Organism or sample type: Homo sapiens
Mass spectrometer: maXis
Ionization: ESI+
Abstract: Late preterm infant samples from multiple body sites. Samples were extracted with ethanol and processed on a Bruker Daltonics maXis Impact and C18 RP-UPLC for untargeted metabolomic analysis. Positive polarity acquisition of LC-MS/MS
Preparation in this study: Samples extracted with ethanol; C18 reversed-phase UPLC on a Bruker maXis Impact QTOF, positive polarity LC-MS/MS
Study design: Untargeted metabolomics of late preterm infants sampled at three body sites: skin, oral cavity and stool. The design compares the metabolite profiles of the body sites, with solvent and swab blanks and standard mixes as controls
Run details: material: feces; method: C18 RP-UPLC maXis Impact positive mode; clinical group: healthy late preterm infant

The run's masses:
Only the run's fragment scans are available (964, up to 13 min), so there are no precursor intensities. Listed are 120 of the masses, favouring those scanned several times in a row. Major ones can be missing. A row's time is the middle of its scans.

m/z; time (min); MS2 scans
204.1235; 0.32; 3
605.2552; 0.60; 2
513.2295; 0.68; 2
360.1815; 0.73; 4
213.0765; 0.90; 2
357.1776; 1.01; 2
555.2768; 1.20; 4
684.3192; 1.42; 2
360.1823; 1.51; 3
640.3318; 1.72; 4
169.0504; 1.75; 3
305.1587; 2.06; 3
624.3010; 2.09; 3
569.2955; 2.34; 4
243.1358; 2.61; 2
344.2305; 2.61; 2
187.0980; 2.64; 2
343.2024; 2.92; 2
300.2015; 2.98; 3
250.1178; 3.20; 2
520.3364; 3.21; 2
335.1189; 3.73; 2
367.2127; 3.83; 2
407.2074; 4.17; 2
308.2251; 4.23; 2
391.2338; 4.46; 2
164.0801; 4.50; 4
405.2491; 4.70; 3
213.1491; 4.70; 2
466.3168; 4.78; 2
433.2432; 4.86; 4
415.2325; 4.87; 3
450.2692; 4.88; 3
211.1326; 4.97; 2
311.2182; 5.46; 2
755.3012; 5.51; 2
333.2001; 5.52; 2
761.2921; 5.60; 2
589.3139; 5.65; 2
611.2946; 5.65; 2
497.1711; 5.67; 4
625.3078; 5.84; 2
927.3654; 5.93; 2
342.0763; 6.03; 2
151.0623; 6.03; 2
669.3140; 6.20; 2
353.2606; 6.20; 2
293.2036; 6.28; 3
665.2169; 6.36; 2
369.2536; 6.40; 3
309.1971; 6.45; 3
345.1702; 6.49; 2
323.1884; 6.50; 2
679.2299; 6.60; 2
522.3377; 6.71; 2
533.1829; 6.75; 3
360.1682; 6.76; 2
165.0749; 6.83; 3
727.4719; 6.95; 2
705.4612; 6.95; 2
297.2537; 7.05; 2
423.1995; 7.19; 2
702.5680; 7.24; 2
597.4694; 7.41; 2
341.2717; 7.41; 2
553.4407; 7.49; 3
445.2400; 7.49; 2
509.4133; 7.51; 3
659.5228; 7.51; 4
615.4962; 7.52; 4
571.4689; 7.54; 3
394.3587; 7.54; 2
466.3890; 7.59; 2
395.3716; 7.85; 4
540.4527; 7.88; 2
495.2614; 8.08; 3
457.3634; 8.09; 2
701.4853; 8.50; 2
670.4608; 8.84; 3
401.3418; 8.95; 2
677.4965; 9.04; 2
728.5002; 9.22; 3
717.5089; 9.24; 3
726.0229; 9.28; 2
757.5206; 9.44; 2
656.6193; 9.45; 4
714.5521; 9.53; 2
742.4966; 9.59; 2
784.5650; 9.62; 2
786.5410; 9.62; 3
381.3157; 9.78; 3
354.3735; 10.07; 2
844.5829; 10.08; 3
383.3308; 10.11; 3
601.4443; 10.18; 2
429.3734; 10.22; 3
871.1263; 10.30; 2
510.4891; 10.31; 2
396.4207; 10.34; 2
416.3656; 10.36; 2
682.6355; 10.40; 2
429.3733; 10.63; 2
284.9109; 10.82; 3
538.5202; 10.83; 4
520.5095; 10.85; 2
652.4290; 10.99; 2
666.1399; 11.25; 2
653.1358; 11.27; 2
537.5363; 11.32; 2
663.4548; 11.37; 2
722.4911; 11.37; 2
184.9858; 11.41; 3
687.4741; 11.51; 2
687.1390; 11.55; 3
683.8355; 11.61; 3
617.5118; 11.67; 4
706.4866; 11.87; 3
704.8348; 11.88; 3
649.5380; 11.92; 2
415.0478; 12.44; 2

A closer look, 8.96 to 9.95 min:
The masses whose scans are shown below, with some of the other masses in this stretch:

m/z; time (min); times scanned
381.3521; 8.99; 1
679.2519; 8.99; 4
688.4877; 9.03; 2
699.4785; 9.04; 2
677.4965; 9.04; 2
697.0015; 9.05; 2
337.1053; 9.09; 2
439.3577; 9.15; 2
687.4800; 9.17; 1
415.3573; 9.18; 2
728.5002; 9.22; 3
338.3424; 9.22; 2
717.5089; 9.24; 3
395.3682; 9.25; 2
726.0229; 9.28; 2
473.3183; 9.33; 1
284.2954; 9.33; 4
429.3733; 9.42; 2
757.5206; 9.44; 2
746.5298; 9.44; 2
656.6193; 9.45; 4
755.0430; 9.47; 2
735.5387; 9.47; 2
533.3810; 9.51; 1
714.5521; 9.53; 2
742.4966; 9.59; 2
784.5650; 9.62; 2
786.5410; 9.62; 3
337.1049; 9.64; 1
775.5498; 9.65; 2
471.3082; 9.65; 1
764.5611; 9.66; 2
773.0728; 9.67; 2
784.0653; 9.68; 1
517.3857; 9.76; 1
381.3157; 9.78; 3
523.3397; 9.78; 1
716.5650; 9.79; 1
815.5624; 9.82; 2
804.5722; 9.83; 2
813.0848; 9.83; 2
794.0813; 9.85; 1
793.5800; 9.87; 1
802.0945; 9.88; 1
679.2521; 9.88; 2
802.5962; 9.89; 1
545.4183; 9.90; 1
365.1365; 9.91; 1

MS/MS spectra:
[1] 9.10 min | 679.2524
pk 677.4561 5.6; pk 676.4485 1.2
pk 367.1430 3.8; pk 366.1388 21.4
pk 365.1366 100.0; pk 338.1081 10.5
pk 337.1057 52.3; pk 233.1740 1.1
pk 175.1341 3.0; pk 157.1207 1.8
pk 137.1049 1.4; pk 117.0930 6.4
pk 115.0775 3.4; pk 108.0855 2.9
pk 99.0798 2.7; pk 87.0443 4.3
Small ions: 117.0930 C6H13O2+. Formula candidates: C40H39O10+ 0.19.

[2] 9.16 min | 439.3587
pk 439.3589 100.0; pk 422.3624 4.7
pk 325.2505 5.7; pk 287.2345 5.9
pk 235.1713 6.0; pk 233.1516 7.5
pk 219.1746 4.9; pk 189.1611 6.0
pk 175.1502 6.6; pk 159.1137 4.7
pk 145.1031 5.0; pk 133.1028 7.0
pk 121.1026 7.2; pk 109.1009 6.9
Ion formula probably C30H47O2+. (p = 0.79).
Peak assignments:
  439.3589 precursor
  235.1713 C15H23O2+
  219.1746 C15H23O+
  175.1502 C13H19+
  145.1031 C11H13+
  133.1028 C10H13+
  121.1026 C9H13+
  109.1009 C8H13+

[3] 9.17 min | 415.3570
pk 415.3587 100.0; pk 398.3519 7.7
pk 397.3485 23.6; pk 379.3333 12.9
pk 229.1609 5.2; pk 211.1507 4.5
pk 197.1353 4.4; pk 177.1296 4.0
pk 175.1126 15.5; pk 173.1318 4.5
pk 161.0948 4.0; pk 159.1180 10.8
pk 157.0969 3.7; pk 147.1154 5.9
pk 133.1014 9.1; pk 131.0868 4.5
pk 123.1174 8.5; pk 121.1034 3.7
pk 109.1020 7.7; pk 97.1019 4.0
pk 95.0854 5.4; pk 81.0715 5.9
Ion C28H47O2+, likely [M+H]+ of C28H46O2; structure open. (p = 0.81). Likely class: Steroids and steroid derivatives.
Peak assignments:
  415.3587 precursor
  397.3485 C28H45O+ loss of H2O
  229.1609 C16H21O+ loss of C12H26O
  211.1507 C16H19+
  197.1353 C15H17+
  177.1296 C12H17O+
  175.1126 C12H15O+
  173.1318 C13H17+
  159.1180 C12H15+
  133.1014 C10H13+
  131.0868 C10H11+
  123.1174 C9H15+
  121.1034 C9H13+
  109.1020 C8H13+
  97.1019 C7H13+
  95.0854 C7H11+
  81.0715 C6H9+
Structure candidates for C28H46O2 [M+H]+, most likely first:
  CC(C)C(C)CCC(C)C1CCC2C3C(C=O)=C4CC(O)CCC4(C)C3CCC12C, p=0.17
  7-Ketocampesterol, CC(C)C(C)CCC(C)C1CCC2C3C(=O)C=C4CC(O)CCC4(C)C3CCC12C, p=0.12
  CCC(CCCC1CCC2C3C(=O)C=C4CC(O)CCC4(C)C3CCC12C)C(C)C, p=0.03
  something else, p=0.68

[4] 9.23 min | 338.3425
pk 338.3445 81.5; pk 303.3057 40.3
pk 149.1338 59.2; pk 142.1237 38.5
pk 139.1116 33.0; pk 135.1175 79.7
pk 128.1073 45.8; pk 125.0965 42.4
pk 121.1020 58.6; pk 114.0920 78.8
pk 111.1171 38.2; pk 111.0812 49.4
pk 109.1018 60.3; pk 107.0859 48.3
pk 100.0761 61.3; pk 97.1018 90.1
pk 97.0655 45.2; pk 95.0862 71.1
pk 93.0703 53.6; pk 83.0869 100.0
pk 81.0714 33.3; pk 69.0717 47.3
Ion C22H44NO+, likely [M+H]+ of C22H43NO; structure open. (p = 0.96). Likely class: Fatty Acyls.
Peak assignments:
  338.3445 precursor
  303.3057 C22H39+ loss of H2O + NH3
  149.1338 C11H17+
  142.1237 C8H16NO+ loss of C14H28
  139.1116 C9H15O+ loss of C13H29N
  135.1175 C10H15+
  128.1073 C7H14NO+
  125.0965 C8H13O+
  121.1020 C9H13+
  114.0920 C6H12NO+
  111.1171 C8H15+
  111.0812 C7H11O+
  109.1018 C8H13+
  107.0859 C8H11+
  100.0761 C5H10NO+
  97.1018 C7H13+
  97.0655 C6H9O+
  95.0862 C7H11+
  93.0703 C7H9+
  83.0869 C6H11+
  81.0714 C6H9+
  69.0717 C5H9+

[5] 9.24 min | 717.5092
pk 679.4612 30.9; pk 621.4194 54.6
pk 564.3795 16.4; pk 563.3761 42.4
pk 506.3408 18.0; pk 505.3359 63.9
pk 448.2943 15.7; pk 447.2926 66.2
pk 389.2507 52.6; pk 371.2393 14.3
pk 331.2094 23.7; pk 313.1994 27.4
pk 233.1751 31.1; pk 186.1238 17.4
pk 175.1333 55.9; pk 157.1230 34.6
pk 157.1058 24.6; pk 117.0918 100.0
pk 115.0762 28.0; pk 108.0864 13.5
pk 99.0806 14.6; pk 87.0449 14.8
Small ions: 87.0449 C4H7O2+.

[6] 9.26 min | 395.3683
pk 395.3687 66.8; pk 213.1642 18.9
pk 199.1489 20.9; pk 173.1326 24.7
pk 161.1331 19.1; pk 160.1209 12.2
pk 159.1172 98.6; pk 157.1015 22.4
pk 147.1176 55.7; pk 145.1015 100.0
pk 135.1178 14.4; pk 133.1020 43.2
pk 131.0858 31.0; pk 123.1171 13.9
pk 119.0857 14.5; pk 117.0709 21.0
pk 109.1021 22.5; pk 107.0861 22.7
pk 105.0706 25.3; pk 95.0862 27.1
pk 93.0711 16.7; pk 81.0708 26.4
Ion C29H47+, likely [M+H-2H2O]+ of C29H50O2; structure open. (p = 0.90). Likely class: Steroids and steroid derivatives.
Peak assignments:
  395.3687 precursor
  213.1642 C16H21+ loss of C13H26
  199.1489 C15H19+ loss of C14H28
  173.1326 C13H17+
  161.1331 C12H17+
  159.1172 C12H15+
  157.1015 C12H13+
  147.1176 C11H15+
  145.1015 C11H13+
  135.1178 C10H15+
  133.1020 C10H13+
  131.0858 C10H11+
  123.1171 C9H15+
  119.0857 C9H11+
  117.0709 C9H9+
  109.1021 C8H13+
  107.0861 C8H11+
  105.0706 C8H9+
  95.0862 C7H11+
  93.0711 C7H9+
  81.0708 C6H9+

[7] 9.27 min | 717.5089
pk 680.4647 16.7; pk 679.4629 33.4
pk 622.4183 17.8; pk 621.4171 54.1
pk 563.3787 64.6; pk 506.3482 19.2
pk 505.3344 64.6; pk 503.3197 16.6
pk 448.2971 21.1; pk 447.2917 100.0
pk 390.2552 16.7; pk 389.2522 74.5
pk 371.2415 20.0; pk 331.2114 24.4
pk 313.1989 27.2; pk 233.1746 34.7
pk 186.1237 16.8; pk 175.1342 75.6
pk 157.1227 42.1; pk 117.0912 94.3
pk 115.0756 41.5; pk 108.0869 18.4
No annotation.

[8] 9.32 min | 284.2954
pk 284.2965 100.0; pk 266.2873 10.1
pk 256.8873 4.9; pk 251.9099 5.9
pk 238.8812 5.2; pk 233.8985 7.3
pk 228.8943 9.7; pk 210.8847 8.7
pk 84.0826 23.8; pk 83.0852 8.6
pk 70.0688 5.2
Ion C18H38NO+, likely [M+H]+ of C18H37NO; structure open.

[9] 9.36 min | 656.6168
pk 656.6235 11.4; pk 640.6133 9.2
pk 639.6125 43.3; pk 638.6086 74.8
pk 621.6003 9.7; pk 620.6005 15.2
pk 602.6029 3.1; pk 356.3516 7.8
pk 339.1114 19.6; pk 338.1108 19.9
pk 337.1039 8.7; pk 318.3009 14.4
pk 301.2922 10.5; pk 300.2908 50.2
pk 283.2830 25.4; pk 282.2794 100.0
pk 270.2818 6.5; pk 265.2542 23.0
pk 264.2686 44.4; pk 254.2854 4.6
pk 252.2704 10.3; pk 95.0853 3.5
Tentatively the lipid Cer 40:0;O4 (C40H81NO5, [M+H]+). (p = 0.53).
Peak assignments:
  656.6235 precursor
  638.6086 C40H80NO4+ loss of H2O
  620.6005 C40H78NO3+ loss of 2 H2O
  356.3516 C22H46NO2+
  318.3009 C18H40NO3+
  300.2908 C18H38NO2+
  282.2794 C18H36NO+
  270.2818 C17H36NO+
  265.2542 C18H33O+
  264.2686 C18H34N+
  254.2854 C17H36N+
  252.2704 C17H34N+

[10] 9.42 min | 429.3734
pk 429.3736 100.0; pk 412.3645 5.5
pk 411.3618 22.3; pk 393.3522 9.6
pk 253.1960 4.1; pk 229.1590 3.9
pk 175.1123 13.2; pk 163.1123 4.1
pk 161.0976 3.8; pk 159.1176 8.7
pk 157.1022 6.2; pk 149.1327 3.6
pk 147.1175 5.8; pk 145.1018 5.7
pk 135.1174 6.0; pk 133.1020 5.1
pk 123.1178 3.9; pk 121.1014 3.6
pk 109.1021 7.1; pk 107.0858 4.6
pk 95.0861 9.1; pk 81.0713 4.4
[M+H]+ of C29H48O2; a weak lead is CCC(CCC(C)C1CCC2C3C(=O)C=C4CC(O)CCC4(C)C3CCC12C)C(C)C or something close to it. (p = 0.51). Likely class: Steroids and steroid derivatives.
Peak assignments:
  429.3736 precursor
  411.3618 C29H47O+ loss of H2O
  393.3522 C29H45+ loss of 2 H2O
  229.1590 C16H21O+
  175.1123 C12H15O+
  163.1123 C11H15O+
  161.0976 C11H13O+
  159.1176 C12H15+
  157.1022 C12H13+
  149.1327 C11H17+
  147.1175 C11H15+
  145.1018 C11H13+
  135.1174 C10H15+
  133.1020 C10H13+
  123.1178 C9H15+
  121.1014 C9H13+
  109.1021 C8H13+
  107.0858 C8H11+
  95.0861 C7H11+
  81.0713 C6H9+
Structure candidates for C29H48O2 [M+H]+, most likely first:
  CCC(CCC(C)C1CCC2C3C(=O)C=C4CC(O)CCC4(C)C3CCC12C)C(C)C, p=0.24
  6alpha-hydroxystigmast-4-en-3-one, CCC(CCC(C)C1CCC2C3CC(O)C4=CC(=O)CCC4(C)C3CCC12C)C(C)C, p=0.10
  CCC(CCC(C)C1CCC2C3C(C=O)=C4CC(O)CCC4(C)C3CCC12C)C(C)C, p=0.05
  something else, p=0.61

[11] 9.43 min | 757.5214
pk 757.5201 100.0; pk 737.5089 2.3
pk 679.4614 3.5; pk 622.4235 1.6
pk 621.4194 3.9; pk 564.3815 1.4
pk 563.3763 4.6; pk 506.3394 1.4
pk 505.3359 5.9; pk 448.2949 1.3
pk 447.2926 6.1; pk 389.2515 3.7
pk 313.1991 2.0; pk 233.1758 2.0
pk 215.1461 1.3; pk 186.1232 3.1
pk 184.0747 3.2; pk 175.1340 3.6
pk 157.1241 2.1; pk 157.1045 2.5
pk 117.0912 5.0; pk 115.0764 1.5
Ion formula probably C42H75N2NaO6P+. Another ion of the same compound would help confirm this. (p = 0.82).
Peak assignments:
  757.5201 precursor
  389.2515 C27H33O2+
  215.1461 C15H19O+
  175.1340 C9H19O3+
  157.1241 C9H17O2+
  117.0912 C6H13O2+
  115.0764 C6H11O2+

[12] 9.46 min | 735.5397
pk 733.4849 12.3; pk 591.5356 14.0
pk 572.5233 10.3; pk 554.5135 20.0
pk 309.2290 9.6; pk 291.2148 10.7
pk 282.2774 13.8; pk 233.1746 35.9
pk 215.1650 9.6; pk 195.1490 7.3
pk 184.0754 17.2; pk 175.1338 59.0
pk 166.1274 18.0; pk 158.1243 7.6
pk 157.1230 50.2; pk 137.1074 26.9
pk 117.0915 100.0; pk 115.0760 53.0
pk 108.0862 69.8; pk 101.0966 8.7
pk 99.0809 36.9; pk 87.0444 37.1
Ion formula probably C42H76N2O6P+. A better scan would help confirm this. (p = 0.74).
Peak assignments:
  282.2774 C18H36NO+
  215.1650 C12H23O3+
  195.1490 C11H19N2O+
  175.1338 C9H19O3+
  157.1230 C9H17O2+
  137.1074 C8H13N2+
  117.0915 C6H13O2+
  115.0760 C6H11O2+
  101.0966 C6H13O+
  99.0809 C6H11O+
  87.0444 C4H7O2+

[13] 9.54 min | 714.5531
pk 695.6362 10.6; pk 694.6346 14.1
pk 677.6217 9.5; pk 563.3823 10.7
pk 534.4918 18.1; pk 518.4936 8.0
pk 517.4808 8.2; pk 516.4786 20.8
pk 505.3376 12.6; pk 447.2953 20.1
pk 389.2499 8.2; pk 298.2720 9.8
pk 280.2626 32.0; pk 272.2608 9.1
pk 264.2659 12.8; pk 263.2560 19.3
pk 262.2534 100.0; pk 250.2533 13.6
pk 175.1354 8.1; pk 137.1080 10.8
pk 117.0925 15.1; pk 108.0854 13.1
Probably HexCer 34:2;O3, C40H75NO9, as [M+H]+. (p = 0.74).
Peak assignments:
  534.4918 C34H64NO3+ loss of C6H12O6
  518.4936 C34H64NO2+ loss of C6H12O7
  516.4786 C34H62NO2+ loss of C6H14O7
  505.3376 C26H49O9+
  447.2953 C23H43O8+
  389.2499 C27H33O2+
  280.2626 C18H34NO+
  272.2608 C16H34NO2+
  262.2534 C18H32N+
  250.2533 C17H32N+
  175.1354 C9H19O3+
  117.0925 C6H13O2+

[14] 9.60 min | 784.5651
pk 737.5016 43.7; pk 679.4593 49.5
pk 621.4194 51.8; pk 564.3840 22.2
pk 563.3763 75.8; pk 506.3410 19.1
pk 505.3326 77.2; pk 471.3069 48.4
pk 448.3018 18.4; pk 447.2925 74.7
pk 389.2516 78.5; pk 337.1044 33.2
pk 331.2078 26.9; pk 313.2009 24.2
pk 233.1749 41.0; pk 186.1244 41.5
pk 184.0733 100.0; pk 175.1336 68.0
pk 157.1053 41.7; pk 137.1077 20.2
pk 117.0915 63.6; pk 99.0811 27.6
[M]+ of C44H83NO6PS; a weak lead is arachidonoyl monothiophosphatidylcholine, CCCCCC=CCC=CCC=CCC=CCCCC(=O)SC(COCCCCCCCCCCCCCCCC)COP(=O)(O)OCC[N+](C)(C)C or something close to it. A better scan would help confirm this. (p = 0.50).
Peak assignments:
  471.3069 C26H48O3PS+
  184.0733 C5H15NO4P+
  175.1336 C9H19O3+
  157.1053 C9H17S+
  117.0915 C6H13O2+
  99.0811 C6H11O+
Structure candidates for C44H83NO6PS [M]+, most likely first:
  arachidonoyl monothiophosphatidylcholine, CCCCCC=CCC=CCC=CCC=CCCCC(=O)SC(COCCCCCCCCCCCCCCCC)COP(=O)(O)OCC[N+](C)(C)C, p=0.22
  something else, p=0.78

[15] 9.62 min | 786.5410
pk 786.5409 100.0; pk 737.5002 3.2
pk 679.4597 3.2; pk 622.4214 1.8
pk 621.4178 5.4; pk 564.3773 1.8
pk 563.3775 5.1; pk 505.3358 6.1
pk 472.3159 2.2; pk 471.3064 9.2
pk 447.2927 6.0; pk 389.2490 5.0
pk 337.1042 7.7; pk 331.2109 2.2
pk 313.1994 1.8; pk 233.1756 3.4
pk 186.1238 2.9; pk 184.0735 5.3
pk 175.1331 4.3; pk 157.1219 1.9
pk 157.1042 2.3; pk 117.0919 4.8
Probably PC O-36:6, C44H78NO7P, as [M+Na]+. Another ion of the same compound would help confirm this. (p = 0.76).
Peak assignments:
  786.5409 precursor
  564.3773 C30H56NNaO5P+
  233.1756 C12H25O4+
  175.1331 C9H19O3+
  157.1219 C9H17O2+
  117.0919 C6H13O2+

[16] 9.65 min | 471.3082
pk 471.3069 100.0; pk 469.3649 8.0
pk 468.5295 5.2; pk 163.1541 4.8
Ion formula probably C27H44NaO5+. Another ion of the same compound would help confirm this.

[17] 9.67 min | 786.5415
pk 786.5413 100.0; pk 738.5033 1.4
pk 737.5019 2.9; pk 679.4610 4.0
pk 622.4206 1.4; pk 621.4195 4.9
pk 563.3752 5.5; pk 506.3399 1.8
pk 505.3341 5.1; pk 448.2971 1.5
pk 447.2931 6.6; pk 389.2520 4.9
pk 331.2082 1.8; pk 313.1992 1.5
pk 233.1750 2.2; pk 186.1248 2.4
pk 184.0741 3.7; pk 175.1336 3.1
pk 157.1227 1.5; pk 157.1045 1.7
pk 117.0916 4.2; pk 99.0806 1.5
Probably PC O-36:6, C44H78NO7P, as [M+Na]+. Another ion of the same compound would help confirm this. (p = 0.71).
Peak assignments:
  786.5413 precursor
  233.1750 C12H25O4+
  186.1248 C11H17NNa+
  175.1336 C9H19O3+
  157.1227 C9H17O2+
  117.0916 C6H13O2+
  99.0806 C6H11O+

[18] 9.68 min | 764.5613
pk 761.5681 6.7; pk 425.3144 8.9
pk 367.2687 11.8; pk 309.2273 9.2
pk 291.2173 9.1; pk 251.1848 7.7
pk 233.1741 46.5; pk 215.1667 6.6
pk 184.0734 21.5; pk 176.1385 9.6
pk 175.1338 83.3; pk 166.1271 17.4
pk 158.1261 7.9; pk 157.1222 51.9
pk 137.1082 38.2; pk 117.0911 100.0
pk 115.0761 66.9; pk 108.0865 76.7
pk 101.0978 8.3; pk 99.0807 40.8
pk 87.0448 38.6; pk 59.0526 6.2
Elutes with scan 15, and together they fit one molecule, C44H78NO7P, as [M+Na]+ there and [M+H]+ here. Probably PC O-36:6, C44H78NO7P, as [M+H]+. A better scan would help confirm this. (p = 0.73).
Peak assignments:
  233.1741 C12H25O4+
  215.1667 C12H23O3+
  184.0734 C5H15NO4P+
  175.1338 C9H19O3+
  157.1222 C9H17O2+
  117.0911 C6H13O2+
  115.0761 C6H11O2+
  101.0978 C6H13O+
  99.0807 C6H11O+
  87.0448 C4H7O2+

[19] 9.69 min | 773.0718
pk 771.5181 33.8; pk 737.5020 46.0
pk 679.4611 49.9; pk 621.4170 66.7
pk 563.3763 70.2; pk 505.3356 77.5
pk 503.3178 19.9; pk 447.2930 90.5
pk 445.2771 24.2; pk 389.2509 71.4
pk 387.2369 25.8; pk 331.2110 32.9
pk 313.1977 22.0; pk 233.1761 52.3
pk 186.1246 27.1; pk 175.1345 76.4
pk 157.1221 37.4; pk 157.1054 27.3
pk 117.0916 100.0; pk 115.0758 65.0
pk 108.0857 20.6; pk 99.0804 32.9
No confident match or formula.

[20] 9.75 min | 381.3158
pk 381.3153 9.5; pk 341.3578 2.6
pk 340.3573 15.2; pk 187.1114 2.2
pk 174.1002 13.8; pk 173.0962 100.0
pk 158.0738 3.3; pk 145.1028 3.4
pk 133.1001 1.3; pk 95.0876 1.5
Ion formula probably C27H41O+. (p = 0.87). Likely class: Steroids and steroid derivatives. A better scan would help confirm this.
Peak assignments:
  381.3153 precursor
  173.0962 C12H13O+
Structure candidates, most likely first:
  CC(C)CCCC(C)C1CCC2C3=CC=C4CC(=O)C=CC4(C)C3CCC21C as [M+H]+, p=0.15
  CC(C)CCCC(C)C1CCC2C3C=CC4=CC(=O)C(O)CC4(C)C3CCC12C as [M+H-H2O]+, p=0.07
  CC(C)CCCC(C)C1CCC2C3CC(=O)C4=CC(O)C(O)CC4(C)C3CCC12C as [M+H-2H2O]+, p=0.06
  CC(C)CCCC(C)C1CCC2C3C(=O)C=C4CC(O)(O)CCC4(C)C3CCC12C as [M+H-2H2O]+, p=0.05
  something else, p=0.67

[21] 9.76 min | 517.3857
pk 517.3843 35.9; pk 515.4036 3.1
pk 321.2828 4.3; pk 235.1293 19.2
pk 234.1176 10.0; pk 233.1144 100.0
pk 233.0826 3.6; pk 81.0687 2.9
Ion C30H54NaO5+, likely [M+Na]+ of C30H54O5; structure open. (p = 0.88).
Peak assignments:
  517.3843 precursor
  321.2828 C21H37O2+ loss of C9H17NaO3
  235.1293 C12H20NaO3+
  233.1144 C12H18NaO3+

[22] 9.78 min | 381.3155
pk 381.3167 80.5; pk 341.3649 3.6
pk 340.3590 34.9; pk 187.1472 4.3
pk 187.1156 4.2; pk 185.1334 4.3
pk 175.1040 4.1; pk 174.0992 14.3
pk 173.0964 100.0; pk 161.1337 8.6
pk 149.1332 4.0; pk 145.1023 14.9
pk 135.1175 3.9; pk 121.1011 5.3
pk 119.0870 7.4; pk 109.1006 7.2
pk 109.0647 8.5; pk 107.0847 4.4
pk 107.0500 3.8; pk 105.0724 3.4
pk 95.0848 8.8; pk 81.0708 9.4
Ion formula probably C27H41O+. (p = 0.89). Likely class: Steroids and steroid derivatives.
Peak assignments:
  381.3167 precursor
  187.1472 C14H19+ loss of C13H22O
  185.1334 C14H17+ loss of C13H24O
  173.0964 C12H13O+
  161.1337 C12H17+
  149.1332 C11H17+
  145.1023 C11H13+
  121.1011 C9H13+
  119.0870 C9H11+
  109.1006 C8H13+
  109.0647 C7H9O+
  107.0847 C8H11+
  95.0848 C7H11+
  81.0708 C6H9+
Structure candidates, most likely first:
  CC(C)CCCC(C)C1CCC2C3=CC=C4CC(=O)C=CC4(C)C3CCC21C as [M+H]+, p=0.19
  CC(C)CCCC(C)C1CCC2C3C=CC4=CC(=O)C(O)CC4(C)C3CCC12C as [M+H-H2O]+, p=0.08
  CC(C)CCCC(C)C1CCC2C3CC(=O)C4=CC(O)C(O)CC4(C)C3CCC12C as [M+H-2H2O]+, p=0.08
  CC(C)CCCC(C)C1CCC2C3C(=O)C=C4CC(O)(O)CCC4(C)C3CCC12C as [M+H-2H2O]+, p=0.06
  something else, p=0.59

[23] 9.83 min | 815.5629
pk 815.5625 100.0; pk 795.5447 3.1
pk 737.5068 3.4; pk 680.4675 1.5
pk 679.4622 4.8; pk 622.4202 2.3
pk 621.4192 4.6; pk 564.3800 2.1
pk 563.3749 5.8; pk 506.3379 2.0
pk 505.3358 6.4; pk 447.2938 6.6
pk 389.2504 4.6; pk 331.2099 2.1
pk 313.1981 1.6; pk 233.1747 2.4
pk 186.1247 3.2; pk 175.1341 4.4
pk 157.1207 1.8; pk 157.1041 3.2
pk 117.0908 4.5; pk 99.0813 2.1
Ion formula probably C46H81NaO8P+. Another ion of the same compound would help confirm this. (p = 0.79).
Peak assignments:
  815.5625 precursor
  737.5068 C40H75NaO8P+ loss of C6H6
  233.1747 C12H25O4+
  175.1341 C9H19O3+
  117.0908 C6H13O2+
  99.0813 C6H11O+

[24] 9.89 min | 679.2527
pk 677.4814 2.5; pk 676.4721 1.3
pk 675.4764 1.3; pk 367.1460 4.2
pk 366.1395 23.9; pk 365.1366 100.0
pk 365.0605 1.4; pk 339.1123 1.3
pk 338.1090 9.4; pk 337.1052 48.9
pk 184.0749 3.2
Formula candidates: C40H39O10+ 0.11.

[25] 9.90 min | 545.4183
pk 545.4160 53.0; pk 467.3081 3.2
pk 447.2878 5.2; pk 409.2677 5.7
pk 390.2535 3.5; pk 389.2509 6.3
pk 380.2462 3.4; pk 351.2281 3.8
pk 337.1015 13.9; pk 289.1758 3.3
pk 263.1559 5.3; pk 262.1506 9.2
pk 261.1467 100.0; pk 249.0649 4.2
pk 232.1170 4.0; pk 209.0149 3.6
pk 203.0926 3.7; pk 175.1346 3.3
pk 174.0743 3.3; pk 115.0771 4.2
Ion formula probably C32H58NaO5+. A better scan would help confirm this. (p = 0.78).
Peak assignments:
  545.4160 precursor
  261.1467 C14H22NaO3+
  115.0771 C6H11O2+

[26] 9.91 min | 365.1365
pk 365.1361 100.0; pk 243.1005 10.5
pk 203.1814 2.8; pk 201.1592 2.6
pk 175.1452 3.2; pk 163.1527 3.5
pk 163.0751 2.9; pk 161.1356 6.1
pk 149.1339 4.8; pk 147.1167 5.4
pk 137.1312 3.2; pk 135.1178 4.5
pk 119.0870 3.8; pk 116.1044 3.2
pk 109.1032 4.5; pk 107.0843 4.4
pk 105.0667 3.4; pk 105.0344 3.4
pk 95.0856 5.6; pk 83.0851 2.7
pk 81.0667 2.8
Ion formula probably C20H22NaO5+. A better scan would help confirm this. (p = 0.86).
Peak assignments:
  365.1361 precursor
  149.1339 C11H17+
  135.1178 C10H15+
  119.0870 C9H11+
  109.1032 C8H13+
  105.0344 C7H5O+
  95.0856 C7H11+
  83.0851 C6H11+

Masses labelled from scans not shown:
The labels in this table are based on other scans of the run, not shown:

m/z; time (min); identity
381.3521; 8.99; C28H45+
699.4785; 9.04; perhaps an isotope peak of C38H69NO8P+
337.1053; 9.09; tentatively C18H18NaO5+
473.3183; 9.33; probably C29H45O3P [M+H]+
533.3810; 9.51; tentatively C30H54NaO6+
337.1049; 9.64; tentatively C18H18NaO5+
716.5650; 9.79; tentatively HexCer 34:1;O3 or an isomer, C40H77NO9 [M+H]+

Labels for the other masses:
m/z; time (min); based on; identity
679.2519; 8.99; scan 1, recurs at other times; no label (perhaps background, or a peak's tail)
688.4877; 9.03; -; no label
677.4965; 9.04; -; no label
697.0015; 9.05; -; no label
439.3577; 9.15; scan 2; tentatively C30H47O2+
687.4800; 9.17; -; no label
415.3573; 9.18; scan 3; probably C28H46O2 [M+H]+
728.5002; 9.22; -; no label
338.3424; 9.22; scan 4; probably C22H43NO [M+H]+
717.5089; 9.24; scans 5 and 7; no label
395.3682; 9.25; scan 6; probably C29H50O2 [M+H-2H2O]+
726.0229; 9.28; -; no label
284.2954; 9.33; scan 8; probably C18H37NO [M+H]+
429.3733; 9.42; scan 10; tentatively CCC(CCC(C)C1CCC2C3C(=O)C=C4CC(O)CCC4(C)C3CCC12C)C(C)C or an isomer, C29H48O2 [M+H]+
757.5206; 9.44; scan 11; tentatively C42H75N2NaO6P+
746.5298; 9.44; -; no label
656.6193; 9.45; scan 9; tentatively Cer 40:0;O4, C40H81NO5 [M+H]+
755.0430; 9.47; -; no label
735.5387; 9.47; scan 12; tentatively C42H76N2O6P+
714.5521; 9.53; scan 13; likely HexCer 34:2;O3, C40H75NO9 [M+H]+
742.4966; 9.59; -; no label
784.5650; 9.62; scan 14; tentatively arachidonoyl monothiophosphatidylcholine or an isomer, C44H83NO6PS [M]+
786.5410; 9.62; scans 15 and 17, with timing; probably [M+Na]+ of the molecule that gives 764.5611 (likely PC O-36:6)
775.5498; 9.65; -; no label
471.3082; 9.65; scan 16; tentatively C27H44NaO5+
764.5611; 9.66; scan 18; likely PC O-36:6, C44H78NO7P [M+H]+
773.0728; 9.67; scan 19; no label
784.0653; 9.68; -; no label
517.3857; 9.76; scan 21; probably C30H54O5 [M+Na]+
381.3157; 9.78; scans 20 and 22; tentatively C27H41O+
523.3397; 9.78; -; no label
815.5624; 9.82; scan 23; tentatively C46H81NaO8P+
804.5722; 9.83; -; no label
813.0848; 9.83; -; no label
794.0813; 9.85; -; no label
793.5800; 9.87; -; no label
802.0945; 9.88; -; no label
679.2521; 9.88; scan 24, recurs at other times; no label (perhaps background, or a peak's tail)
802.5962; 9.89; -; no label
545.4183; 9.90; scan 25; tentatively C32H58NaO5+
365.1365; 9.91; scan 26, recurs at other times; tentatively C20H22NaO5+ (perhaps background, or a peak's tail)

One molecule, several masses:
- At 9.66 min, 2 masses probably come from one molecule, likely PC O-36:6 (C44H78NO7P): 764.5611 [M+H]+ and 786.5410 [M+Na]+.